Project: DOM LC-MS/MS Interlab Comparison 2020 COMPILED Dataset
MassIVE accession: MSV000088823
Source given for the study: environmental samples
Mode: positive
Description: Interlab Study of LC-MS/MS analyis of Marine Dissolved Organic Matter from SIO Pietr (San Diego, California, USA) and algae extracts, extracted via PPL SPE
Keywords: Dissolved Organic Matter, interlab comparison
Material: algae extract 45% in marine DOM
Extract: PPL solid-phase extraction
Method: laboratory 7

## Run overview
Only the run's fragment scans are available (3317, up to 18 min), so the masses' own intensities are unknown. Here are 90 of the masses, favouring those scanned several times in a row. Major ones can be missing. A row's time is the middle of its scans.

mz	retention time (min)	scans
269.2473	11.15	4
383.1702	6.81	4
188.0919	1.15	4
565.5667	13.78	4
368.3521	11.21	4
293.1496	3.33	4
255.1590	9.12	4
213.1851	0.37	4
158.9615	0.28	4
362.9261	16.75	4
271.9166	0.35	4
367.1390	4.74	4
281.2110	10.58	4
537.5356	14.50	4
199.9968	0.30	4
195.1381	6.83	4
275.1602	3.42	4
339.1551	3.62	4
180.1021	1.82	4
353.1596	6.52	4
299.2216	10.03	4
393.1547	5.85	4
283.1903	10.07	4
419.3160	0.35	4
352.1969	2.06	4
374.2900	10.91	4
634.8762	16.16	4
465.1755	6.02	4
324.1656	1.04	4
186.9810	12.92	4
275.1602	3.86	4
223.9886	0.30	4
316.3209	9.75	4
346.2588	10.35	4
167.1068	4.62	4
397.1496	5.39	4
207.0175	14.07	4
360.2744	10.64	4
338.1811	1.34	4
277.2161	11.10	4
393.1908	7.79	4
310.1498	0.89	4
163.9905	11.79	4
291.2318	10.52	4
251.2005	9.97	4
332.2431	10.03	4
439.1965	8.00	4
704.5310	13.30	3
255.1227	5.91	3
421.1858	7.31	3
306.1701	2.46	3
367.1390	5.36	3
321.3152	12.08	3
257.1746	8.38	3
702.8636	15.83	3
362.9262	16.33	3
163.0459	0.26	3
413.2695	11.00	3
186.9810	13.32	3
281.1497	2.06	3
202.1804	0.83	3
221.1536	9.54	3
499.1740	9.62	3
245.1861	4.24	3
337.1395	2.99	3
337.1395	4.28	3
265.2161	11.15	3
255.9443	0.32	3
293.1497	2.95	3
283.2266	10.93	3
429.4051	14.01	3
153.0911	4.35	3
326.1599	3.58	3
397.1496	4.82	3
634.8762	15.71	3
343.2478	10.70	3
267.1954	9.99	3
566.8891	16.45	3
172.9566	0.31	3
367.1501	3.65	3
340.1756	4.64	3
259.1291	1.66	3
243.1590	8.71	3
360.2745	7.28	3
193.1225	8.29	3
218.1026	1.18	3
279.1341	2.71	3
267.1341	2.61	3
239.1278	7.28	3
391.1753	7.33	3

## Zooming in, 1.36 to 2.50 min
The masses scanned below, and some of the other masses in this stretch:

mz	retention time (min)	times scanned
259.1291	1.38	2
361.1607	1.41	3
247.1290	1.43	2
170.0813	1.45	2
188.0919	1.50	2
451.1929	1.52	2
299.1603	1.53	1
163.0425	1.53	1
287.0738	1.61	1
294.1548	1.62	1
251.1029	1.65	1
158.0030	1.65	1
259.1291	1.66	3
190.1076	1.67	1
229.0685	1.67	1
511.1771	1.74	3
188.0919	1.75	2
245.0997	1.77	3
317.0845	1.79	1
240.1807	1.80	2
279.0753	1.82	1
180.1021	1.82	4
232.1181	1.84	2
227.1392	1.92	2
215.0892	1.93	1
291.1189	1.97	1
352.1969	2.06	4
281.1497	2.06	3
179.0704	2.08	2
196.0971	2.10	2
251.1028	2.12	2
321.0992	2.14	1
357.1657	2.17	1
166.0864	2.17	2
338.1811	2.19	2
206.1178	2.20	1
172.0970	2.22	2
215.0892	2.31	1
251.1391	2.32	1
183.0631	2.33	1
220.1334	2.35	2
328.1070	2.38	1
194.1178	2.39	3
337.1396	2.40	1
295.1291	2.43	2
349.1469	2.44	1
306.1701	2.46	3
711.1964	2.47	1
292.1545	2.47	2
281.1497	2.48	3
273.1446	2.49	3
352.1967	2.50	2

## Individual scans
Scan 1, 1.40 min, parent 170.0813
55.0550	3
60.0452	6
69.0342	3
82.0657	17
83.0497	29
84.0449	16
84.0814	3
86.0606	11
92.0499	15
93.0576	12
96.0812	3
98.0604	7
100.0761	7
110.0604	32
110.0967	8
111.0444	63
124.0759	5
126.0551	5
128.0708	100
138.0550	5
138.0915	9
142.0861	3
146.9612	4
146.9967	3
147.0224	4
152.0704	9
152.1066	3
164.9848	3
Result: Ion formula C8H12NO3+; adduct and structure open. Estimated probability 1.00.

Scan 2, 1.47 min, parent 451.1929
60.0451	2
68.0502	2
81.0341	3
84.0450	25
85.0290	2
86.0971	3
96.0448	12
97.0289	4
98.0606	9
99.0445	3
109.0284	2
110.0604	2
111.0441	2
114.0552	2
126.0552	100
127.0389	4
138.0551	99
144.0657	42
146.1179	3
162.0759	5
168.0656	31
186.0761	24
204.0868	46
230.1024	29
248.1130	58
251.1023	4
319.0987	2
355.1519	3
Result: Best ion formula, uncertain: C18H31N2O11+. Estimated probability 0.69.

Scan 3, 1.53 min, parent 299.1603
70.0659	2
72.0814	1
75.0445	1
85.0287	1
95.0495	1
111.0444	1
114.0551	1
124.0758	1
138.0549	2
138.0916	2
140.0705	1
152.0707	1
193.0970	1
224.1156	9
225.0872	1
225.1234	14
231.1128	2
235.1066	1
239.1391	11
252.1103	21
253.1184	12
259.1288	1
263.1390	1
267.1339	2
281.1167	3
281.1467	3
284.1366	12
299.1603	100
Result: C14H23N2O5+; most likely C14H22N2O5 as [M+H]+. No structure assigned. Estimated probability 0.96. Class: Carboxylic acids and derivatives.

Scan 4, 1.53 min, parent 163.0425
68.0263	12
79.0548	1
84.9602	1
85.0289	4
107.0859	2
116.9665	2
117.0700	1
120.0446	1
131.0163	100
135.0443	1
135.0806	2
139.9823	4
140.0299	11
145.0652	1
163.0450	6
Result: C6H11O3S+; most likely C6H10O3S as [M+H]+. No structure assigned. Estimated probability 0.71.

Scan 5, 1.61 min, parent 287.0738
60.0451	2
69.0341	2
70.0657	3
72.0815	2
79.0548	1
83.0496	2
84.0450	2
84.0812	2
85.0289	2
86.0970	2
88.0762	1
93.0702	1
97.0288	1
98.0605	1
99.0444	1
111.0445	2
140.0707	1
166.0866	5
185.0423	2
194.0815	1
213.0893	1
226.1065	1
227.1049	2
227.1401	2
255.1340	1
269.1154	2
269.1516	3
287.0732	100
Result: Fragments with one fitting formula: 166.0866 C9H12NO2+, 85.0289 C4H5O2+, 84.0812 C5H10N+, 83.0496 C5H7O+, 70.0657 C4H8N+.

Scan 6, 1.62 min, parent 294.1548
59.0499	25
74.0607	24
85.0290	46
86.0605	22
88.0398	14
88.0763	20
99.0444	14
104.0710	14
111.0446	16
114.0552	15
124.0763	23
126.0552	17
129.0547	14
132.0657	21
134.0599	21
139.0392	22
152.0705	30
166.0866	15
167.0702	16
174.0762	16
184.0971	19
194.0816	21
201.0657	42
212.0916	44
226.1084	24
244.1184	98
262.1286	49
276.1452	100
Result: C12H24NO7+; most likely C12H23NO7 as [M+H]+. No structure assigned. Estimated probability 0.92.

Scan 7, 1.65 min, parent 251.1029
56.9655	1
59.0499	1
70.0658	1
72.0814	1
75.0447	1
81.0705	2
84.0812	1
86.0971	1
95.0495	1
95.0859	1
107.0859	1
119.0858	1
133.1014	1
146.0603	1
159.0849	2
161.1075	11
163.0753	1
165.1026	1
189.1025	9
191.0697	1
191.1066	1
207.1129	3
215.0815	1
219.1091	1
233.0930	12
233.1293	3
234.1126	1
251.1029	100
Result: Ion formula C12H15N2O4+; adduct and structure open. Estimated probability 0.99.

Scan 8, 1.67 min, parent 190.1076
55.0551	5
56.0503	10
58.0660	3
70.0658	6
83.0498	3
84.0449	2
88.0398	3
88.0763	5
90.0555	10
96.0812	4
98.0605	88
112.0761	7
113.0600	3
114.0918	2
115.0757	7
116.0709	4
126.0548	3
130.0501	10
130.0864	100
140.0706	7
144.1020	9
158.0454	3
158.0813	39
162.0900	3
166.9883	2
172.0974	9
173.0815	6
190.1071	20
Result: Ion formula C8H16NO4+; adduct and structure open. Estimated probability 0.99. Class: Carboxylic acids and derivatives.

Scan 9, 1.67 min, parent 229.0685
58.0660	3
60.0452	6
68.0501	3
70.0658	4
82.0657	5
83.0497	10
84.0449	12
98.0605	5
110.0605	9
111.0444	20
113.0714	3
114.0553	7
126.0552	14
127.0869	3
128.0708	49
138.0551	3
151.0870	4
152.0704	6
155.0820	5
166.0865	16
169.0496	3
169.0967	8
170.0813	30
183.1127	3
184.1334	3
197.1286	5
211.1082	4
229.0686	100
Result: Fragments with one fitting formula: 126.0552 C6H8NO2+, 110.0605 C6H8NO+, 98.0605 C5H8NO+, 84.0449 C4H6NO+, 83.0497 C5H7O+.

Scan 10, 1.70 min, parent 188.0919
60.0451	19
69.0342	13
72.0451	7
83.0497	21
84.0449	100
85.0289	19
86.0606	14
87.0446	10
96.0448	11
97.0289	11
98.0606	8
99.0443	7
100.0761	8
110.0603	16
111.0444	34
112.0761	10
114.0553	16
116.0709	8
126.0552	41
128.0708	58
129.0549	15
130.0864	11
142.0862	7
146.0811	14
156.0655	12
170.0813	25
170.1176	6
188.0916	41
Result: Ion formula C8H14NO4+; adduct and structure open. Estimated probability 1.00. Class: Organooxygen compounds.

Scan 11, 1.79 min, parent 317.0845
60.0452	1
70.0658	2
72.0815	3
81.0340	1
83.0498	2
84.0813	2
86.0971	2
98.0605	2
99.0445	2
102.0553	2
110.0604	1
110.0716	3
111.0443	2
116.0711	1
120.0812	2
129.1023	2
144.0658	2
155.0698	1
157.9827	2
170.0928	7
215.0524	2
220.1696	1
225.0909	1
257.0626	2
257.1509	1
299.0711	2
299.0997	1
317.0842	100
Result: Fragments with one fitting formula: 170.0928 C7H12N3O2+, 110.0716 C5H8N3+, 98.0605 C5H8NO+, 86.0971 C5H12N+, 84.0813 C5H10N+.

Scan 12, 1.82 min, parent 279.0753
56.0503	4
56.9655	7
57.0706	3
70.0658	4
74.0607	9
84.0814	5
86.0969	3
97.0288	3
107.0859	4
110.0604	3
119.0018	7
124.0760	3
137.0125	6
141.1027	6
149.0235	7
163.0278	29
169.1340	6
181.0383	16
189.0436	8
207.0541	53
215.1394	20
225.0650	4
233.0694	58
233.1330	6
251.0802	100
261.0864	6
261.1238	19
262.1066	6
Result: Precursor loses CO to 251.0802, CH2O2 to 233.0694. Fragments with one fitting formula: 141.1027 C7H13N2O+, 84.0814 C5H10N+, 74.0607 C3H8NO+.

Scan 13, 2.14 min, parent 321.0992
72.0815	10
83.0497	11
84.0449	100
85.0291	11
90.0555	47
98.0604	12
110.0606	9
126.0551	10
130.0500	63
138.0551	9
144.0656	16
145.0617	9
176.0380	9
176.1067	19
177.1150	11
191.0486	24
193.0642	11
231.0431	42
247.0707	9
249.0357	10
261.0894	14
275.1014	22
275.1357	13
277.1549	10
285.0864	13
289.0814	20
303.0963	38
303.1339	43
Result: Fragments with one fitting formula: 130.0500 C5H8NO3+, 98.0604 C5H8NO+, 90.0555 C3H8NO2+, 85.0291 C4H5O2+, 84.0449 C4H6NO+.

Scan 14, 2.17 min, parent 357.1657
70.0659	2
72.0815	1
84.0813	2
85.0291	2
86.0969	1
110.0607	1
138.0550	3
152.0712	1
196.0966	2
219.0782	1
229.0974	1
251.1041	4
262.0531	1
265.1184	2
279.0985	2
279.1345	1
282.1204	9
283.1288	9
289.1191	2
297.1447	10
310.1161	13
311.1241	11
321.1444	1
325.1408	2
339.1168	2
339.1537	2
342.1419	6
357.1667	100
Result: Best ion formula, uncertain: C16H25N2O7+. Estimated probability 0.55.

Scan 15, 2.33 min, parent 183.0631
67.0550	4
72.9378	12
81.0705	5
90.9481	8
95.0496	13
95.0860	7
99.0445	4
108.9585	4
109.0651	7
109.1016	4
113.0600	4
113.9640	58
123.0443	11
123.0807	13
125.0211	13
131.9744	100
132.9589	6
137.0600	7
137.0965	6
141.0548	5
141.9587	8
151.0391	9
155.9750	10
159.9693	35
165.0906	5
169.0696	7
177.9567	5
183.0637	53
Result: Best ion formula, uncertain: C7H12NaO4+. Some main peaks are unassigned, so the spectrum may be mixed.

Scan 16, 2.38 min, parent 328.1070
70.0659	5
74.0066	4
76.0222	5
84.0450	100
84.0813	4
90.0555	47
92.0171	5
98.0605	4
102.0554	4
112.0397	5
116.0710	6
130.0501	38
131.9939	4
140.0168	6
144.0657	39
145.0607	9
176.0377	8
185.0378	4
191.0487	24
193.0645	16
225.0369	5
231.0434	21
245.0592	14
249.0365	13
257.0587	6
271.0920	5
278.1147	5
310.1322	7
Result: Fragments with one fitting formula: 144.0657 C6H10NO3+, 130.0501 C5H8NO3+, 116.0710 C5H10NO2+, 90.0555 C3H8NO2+, 84.0450 C4H6NO+.

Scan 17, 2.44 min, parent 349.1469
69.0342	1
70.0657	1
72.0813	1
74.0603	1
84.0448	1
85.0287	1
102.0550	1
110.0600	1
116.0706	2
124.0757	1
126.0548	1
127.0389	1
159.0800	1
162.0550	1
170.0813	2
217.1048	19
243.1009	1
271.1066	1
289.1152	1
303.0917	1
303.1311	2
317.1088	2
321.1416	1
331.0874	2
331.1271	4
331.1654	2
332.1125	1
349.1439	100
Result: Precursor loses C5H8O4 to 217.1048. Fragments with one fitting formula: 170.0813 C8H12NO3+, 124.0757 C7H10NO+, 116.0706 C5H10NO2+, 84.0448 C4H6NO+, 70.0657 C4H8N+.

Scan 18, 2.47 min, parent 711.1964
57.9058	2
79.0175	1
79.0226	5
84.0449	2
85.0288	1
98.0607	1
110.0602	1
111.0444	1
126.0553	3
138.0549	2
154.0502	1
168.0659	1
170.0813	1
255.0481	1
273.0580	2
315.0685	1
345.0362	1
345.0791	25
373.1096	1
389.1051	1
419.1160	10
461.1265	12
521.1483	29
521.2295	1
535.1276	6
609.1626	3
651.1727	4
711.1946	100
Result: Fragments with one fitting formula: 138.0549 C7H8NO2+, 126.0553 C6H8NO2+, 84.0449 C4H6NO+.

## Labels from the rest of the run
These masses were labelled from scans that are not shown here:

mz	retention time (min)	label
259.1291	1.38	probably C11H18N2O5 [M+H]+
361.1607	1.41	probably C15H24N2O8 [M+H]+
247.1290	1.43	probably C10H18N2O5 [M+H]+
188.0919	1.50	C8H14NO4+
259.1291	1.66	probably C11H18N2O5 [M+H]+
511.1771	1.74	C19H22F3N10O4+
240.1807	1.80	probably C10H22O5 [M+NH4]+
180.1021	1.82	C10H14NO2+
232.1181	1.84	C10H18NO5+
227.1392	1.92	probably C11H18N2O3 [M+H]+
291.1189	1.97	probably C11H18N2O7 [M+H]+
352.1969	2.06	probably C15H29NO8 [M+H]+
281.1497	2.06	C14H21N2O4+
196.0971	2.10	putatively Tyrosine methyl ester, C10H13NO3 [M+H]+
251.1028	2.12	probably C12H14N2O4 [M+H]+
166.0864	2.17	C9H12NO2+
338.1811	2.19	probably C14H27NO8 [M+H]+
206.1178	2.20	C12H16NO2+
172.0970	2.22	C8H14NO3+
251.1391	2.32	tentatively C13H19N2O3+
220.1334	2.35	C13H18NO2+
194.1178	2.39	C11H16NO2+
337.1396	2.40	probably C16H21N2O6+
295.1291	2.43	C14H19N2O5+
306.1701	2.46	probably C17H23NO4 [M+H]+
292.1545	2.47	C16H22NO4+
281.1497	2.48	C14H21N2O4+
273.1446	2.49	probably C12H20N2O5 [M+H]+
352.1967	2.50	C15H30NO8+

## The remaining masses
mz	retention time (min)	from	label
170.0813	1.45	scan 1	C8H12NO3+
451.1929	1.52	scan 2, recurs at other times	tentatively C18H31N2O11+ (perhaps background, or a peak's tail)
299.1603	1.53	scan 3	probably C14H22N2O5 [M+H]+
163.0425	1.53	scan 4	probably C6H10O3S [M+H]+
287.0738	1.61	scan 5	not assigned
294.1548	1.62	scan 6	probably C12H23NO7 [M+H]+
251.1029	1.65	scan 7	C12H15N2O4+
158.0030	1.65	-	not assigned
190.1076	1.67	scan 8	C8H16NO4+
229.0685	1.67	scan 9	not assigned
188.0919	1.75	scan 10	C8H14NO4+
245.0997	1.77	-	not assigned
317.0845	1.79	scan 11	not assigned
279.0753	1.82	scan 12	not assigned
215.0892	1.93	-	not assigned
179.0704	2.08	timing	probably [M+H-NH3]+ of the molecule that gives 196.0971 (putatively Tyrosine methyl ester)
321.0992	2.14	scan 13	not assigned
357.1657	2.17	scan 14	tentatively C16H25N2O7+
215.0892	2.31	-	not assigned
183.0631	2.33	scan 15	tentatively C7H12NaO4+ (the spectrum may be mixed)
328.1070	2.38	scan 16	not assigned
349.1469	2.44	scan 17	not assigned
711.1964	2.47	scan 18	not assigned

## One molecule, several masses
- At 2.10 min, 2 masses probably come from one molecule, putatively Tyrosine methyl ester (C10H13NO3): 196.0971 [M+H]+ and 179.0704 [M+H-NH3]+.